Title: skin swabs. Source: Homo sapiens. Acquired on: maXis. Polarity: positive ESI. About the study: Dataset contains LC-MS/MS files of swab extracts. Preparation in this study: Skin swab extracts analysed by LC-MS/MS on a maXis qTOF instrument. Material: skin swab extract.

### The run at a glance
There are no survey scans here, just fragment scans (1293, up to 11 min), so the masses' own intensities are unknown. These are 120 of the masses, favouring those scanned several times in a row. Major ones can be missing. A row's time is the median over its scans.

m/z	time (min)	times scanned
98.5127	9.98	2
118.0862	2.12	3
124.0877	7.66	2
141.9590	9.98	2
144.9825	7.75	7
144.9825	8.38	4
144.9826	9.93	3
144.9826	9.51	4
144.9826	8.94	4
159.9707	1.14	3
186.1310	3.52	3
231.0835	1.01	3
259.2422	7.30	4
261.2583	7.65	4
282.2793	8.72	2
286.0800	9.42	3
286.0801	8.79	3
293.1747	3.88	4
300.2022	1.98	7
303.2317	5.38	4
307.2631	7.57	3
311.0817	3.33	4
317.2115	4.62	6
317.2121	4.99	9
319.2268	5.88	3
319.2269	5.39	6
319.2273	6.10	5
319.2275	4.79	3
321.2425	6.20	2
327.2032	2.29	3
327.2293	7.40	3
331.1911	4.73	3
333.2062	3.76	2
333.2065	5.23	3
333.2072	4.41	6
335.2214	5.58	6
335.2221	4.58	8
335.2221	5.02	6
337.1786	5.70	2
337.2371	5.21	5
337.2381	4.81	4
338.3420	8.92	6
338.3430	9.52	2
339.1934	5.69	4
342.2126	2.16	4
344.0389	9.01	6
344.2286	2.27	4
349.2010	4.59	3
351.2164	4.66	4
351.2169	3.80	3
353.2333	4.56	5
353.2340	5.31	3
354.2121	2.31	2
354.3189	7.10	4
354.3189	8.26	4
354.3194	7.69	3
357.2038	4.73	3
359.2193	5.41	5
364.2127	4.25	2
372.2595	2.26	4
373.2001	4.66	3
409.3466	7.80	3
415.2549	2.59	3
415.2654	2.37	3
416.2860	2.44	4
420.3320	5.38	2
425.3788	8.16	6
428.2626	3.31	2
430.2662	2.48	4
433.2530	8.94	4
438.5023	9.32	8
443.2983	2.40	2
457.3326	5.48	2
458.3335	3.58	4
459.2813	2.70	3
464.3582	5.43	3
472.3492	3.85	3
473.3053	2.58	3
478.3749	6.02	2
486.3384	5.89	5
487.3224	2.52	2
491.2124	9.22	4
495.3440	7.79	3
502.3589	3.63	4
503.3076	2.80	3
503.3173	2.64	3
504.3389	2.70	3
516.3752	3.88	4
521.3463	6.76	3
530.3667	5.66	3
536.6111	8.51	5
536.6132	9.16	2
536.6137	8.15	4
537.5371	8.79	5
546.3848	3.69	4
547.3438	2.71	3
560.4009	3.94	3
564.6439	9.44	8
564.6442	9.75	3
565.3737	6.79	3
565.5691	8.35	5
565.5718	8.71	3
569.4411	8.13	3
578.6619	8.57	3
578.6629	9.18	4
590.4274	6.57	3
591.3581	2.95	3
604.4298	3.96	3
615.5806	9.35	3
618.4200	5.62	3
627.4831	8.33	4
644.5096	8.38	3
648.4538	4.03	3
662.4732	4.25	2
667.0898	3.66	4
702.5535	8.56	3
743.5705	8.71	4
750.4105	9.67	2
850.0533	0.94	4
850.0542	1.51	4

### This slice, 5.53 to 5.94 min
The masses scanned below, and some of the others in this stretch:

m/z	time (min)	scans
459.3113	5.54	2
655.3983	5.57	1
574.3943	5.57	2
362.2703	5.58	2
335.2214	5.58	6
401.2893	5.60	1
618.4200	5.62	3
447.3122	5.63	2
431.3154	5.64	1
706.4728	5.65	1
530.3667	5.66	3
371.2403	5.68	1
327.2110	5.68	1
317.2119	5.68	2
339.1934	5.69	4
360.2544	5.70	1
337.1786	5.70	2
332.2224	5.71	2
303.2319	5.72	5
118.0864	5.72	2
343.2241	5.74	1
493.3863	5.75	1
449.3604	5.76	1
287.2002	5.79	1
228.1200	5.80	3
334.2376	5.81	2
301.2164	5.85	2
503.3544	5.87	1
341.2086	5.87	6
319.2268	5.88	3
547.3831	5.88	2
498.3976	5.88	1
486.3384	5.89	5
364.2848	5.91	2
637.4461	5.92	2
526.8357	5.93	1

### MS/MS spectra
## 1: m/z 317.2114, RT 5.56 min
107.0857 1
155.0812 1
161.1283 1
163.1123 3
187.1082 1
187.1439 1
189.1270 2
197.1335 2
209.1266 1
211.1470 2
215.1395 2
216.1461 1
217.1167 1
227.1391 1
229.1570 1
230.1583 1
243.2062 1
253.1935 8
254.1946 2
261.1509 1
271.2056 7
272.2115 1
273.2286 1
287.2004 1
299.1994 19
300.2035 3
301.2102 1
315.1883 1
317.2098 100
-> Composition C20H29O3+; not identified further. Confidence 1.00. Class: Prenol lipids.
Assigned peaks:
  317.2098: C20H29O3+ (precursor)
  299.1994: C20H27O2+ (H2O lost)
  287.2004: C19H27O2+ (CH2O lost)
  271.2056: C19H27O+ (CH2O2 lost)
  261.1509: C16H21O3+ (C4H8 lost)
  253.1935: C19H25+ (CH2O2 + H2O lost)
  229.1570: C16H21O+ (C4H8O2 lost)
  211.1470: C16H19+
  197.1335: C15H17+
  189.1270: C13H17O+
  163.1123: C11H15O+
  107.0857: C8H11+

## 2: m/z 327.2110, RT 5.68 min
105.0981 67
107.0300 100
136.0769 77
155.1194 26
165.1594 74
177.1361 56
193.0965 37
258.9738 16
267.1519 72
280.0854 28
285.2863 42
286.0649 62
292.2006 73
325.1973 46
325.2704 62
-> Losses from the precursor: C6H10O5 to 165.1594. Fragments with one fitting formula: 155.1194 C8H15N2O+.

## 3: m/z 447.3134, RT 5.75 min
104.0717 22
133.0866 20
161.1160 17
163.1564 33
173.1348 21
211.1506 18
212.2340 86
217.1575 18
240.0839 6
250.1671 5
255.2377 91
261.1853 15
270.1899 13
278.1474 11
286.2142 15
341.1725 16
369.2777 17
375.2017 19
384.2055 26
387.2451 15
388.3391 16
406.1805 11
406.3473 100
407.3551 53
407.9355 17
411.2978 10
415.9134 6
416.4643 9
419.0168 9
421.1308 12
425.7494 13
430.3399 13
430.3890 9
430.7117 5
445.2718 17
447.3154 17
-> Fragments with one fitting formula: 163.1564 C6H19N4O+, 104.0717 C4H10NO2+.

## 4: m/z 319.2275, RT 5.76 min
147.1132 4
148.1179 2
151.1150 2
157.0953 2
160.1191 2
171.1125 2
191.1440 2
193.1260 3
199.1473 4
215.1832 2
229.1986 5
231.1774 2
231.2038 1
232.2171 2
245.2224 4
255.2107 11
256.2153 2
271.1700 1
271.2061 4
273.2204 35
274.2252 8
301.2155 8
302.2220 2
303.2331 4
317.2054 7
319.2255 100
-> Ion C20H31O3+, likely [M+H]+ of C20H30O3; structure open. Confidence 0.77.
Assigned peaks:
  319.2255: C20H31O3+ (precursor)
  301.2155: C20H29O2+ (H2O lost)
  273.2204: C19H29O+ (CH2O2 lost)
  271.2061: C19H27O+ (CH4O2 lost)
  271.1700: C18H23O2+
  255.2107: C19H27+ (CH2O2 + H2O lost)
  199.1473: C15H19+
  191.1440: C13H19O+
Structure candidates for C20H30O3 [M+H]+, most likely first:
  Steviol, C=C1CC23CCC4C(C)(C(=O)O)CCCC4(C)C2CCC1(O)C3: 0.09
  12-Hydroxyabietic acid, CC(C)C1=CC2=CCC3C(C)(C(=O)O)CCCC3(C)C2CC1O: 0.04
  C=CC1(C)C=C2CCC3C(C)(C(=O)O)CCCC3(C)C2CC1O: 0.04
  other: 0.83

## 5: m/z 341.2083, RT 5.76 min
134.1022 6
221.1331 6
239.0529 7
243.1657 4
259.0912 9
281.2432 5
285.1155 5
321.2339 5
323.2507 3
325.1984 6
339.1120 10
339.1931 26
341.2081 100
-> Appears at about the same time as scan 4, and the two masses fit one molecule, C20H30O3, as [M+H]+ there and [M+Na]+ here. So this ion is probably C20H30NaO3+.

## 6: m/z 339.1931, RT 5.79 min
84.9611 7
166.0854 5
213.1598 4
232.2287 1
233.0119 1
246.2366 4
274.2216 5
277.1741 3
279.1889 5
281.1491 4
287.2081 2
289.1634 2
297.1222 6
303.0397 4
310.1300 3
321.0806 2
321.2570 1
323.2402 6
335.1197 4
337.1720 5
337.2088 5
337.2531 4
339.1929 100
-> Composition C20H28NaO3+; not identified further. This ion alone may not settle the call.

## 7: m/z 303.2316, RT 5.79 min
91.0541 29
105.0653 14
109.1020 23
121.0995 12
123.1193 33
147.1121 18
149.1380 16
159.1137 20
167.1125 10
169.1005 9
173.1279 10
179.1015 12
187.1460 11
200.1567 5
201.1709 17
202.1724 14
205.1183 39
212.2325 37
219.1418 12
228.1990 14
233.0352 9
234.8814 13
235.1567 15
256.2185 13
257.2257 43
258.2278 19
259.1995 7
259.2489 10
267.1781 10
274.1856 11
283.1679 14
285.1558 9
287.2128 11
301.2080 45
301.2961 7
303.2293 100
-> Ion formula probably C20H31O2+. Some main peaks are unassigned, so the spectrum may be mixed.

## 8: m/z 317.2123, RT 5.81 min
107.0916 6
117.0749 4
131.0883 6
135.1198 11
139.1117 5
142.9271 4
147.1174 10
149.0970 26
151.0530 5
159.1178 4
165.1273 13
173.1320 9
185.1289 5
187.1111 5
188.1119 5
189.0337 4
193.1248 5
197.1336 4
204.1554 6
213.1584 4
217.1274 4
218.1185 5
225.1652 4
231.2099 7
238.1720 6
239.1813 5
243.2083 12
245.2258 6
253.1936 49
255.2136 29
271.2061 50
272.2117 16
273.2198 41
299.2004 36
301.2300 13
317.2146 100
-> Ion C20H29O3+, likely [M+H]+ of C20H28O3; structure open. Confidence 0.77.
Assigned peaks:
  299.2004: C20H27O2+ (H2O lost)
  273.2198: C19H29O+ (CO2 lost)
  271.2061: C19H27O+ (CH2O2 lost)
  253.1936: C19H25+ (CH2O2 + H2O lost)
  245.2258: C18H29+ (C2O3 lost)
  243.2083: C18H27+ (C2H2O3 lost)
  239.1813: C18H23+ (C2H6O3 lost)
  231.2099: C17H27+ (C3H2O3 lost)
  225.1652: C17H21+ (C3H8O3 lost)
  197.1336: C15H17+
  187.1111: C13H15O+
  173.1320: C13H17+
  165.1273: C11H17O+
  159.1178: C12H15+
  151.0530: C12H7+
  149.0970: C10H13O+
  147.1174: C11H15+
  139.1117: C9H15O+

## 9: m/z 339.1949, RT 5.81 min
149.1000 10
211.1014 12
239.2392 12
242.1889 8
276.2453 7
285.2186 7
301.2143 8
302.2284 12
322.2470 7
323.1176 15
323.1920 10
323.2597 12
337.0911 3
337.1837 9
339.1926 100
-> Elutes with scan 8, and the two masses fit one molecule, C20H28O3, as [M+H]+ there and [M+Na]+ here. The ion is then C20H28NaO3+.

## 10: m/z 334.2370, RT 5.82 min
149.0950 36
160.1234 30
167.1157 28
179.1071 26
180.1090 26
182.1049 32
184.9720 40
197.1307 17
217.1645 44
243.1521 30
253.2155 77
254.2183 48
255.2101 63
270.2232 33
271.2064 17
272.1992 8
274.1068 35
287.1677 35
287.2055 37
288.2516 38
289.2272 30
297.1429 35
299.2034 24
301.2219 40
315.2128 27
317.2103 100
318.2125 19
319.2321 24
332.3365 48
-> Ion formula probably C20H32NO3+.

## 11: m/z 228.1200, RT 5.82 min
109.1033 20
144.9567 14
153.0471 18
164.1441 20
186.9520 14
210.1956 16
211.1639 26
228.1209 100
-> Composition C9H19NNaO4+; not identified further. This ion alone may not settle the call. Some main peaks are unassigned, so the spectrum may be mixed.

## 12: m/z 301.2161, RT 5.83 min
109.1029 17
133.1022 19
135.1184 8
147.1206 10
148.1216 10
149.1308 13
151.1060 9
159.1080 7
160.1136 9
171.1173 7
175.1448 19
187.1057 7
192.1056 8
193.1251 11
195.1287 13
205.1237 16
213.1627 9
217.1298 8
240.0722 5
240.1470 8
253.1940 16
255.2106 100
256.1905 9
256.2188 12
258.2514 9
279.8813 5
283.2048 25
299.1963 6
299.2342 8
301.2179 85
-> Appears at about the same time as scan 4, and together they fit one molecule, C20H30O3, as [M+H]+ there and [M+H-H2O]+ here. The ion is then C20H29O2+.
Assigned peaks:
  301.2179: C20H29O2+ (precursor)
  283.2048: C20H27O+ (H2O lost)
  255.2106: C19H27+ (CH2O2 lost)
  253.1940: C19H25+ (CH4O2 lost)
  213.1627: C16H21+ (C4H8O2 lost)
  205.1237: C13H17O2+ (C7H12 lost)
  171.1173: C13H15+
  149.1308: C11H17+
  135.1184: C10H15+
  133.1022: C10H13+
  109.1029: C8H13+

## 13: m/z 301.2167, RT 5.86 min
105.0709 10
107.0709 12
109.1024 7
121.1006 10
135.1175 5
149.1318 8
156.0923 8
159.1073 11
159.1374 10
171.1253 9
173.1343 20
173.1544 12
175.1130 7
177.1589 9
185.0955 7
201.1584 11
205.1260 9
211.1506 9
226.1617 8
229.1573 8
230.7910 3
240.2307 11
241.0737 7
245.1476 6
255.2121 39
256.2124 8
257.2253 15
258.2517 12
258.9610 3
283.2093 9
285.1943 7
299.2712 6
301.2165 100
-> Elutes with scan 4, and together they fit one molecule, C20H30O3, as [M+H]+ there and [M+H-H2O]+ here. That would make the ion C20H29O2+.
Assigned peaks:
  301.2165: C20H29O2+ (precursor)
  257.2253: C19H29+ (CO2 lost)
  255.2121: C19H27+ (CH2O2 lost)
  229.1573: C16H21O+ (C4H8O lost)
  185.0955: C13H13O+
  175.1130: C12H15O+
  173.1544: C10H21O2+
  173.1343: C13H17+
  159.1374: C9H19O2+
  149.1318: C11H17+
  135.1175: C10H15+
  121.1006: C9H13+
  109.1024: C8H13+
  105.0709: C8H9+

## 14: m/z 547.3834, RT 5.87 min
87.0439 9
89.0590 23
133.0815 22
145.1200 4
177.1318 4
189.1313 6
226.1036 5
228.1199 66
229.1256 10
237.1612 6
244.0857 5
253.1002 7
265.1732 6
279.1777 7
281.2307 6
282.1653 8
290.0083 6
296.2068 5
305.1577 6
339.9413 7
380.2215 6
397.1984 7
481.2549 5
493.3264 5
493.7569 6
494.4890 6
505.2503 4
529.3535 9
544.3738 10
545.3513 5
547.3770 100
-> Fragments with one fitting formula: 89.0590 C4H9O2+, 87.0439 C4H7O2+. Possible markers: 89.0590 (polyethylene glycol unit).

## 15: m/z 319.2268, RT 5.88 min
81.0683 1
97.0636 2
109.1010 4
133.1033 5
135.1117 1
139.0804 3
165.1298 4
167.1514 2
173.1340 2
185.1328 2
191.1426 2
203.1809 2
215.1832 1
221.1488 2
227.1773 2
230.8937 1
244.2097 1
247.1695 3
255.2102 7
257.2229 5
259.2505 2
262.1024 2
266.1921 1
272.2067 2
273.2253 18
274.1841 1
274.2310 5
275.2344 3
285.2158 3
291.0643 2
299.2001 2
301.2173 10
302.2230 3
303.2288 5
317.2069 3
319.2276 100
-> Composition C20H31O3+; not identified further.

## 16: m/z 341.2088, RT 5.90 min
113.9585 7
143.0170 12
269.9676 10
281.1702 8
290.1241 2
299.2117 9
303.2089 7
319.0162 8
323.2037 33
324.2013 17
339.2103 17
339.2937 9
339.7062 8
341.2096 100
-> Comes out with scan 4, and the two masses fit one molecule, C20H30O3, as [M+H]+ there and [M+Na]+ here. That would make the ion C20H30NaO3+.

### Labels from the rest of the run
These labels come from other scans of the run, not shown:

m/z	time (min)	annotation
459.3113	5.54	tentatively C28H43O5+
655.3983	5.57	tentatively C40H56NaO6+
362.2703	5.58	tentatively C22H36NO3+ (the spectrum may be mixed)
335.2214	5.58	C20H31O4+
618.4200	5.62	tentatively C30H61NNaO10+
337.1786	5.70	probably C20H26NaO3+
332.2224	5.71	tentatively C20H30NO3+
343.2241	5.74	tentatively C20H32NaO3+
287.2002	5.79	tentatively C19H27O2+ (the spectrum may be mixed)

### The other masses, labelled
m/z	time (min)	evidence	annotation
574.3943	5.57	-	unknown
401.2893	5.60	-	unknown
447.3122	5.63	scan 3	unknown
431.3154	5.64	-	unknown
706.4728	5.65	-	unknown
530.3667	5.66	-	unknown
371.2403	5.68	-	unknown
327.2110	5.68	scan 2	unknown
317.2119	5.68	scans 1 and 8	probably C20H28O3 [M+H]+
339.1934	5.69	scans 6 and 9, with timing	probably [M+Na]+ of the molecule that gives 317.2119 (C20H28O3)
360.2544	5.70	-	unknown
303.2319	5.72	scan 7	tentatively C20H31O2+ (the spectrum may be mixed)
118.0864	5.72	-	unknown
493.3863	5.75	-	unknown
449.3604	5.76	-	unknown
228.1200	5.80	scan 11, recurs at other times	probably C9H19NNaO4+ (the spectrum may be mixed) (perhaps background, or a peak's tail)
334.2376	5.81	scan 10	tentatively C20H32NO3+
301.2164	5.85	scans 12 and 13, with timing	probably [M+H-H2O]+ of the molecule that gives 319.2268 (C20H30O3)
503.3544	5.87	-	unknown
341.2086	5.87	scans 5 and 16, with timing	probably [M+Na]+ of the molecule that gives 319.2268 (C20H30O3)
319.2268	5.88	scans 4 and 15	probably C20H30O3 [M+H]+
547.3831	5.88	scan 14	unknown
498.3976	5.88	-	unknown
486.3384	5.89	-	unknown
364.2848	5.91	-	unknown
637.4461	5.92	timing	probably [2M+H]+ of the molecule that gives 319.2268 (C20H30O3)
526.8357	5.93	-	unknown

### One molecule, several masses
- At 5.68 min, 2 masses probably come from one molecule, C20H28O3: 317.2119 [M+H]+ and 339.1934 [M+Na]+.
- At 5.88 min, 4 masses probably come from one molecule, C20H30O3: 319.2268 [M+H]+, 341.2086 [M+Na]+, 301.2164 [M+H-H2O]+ and 637.4461 [2M+H]+.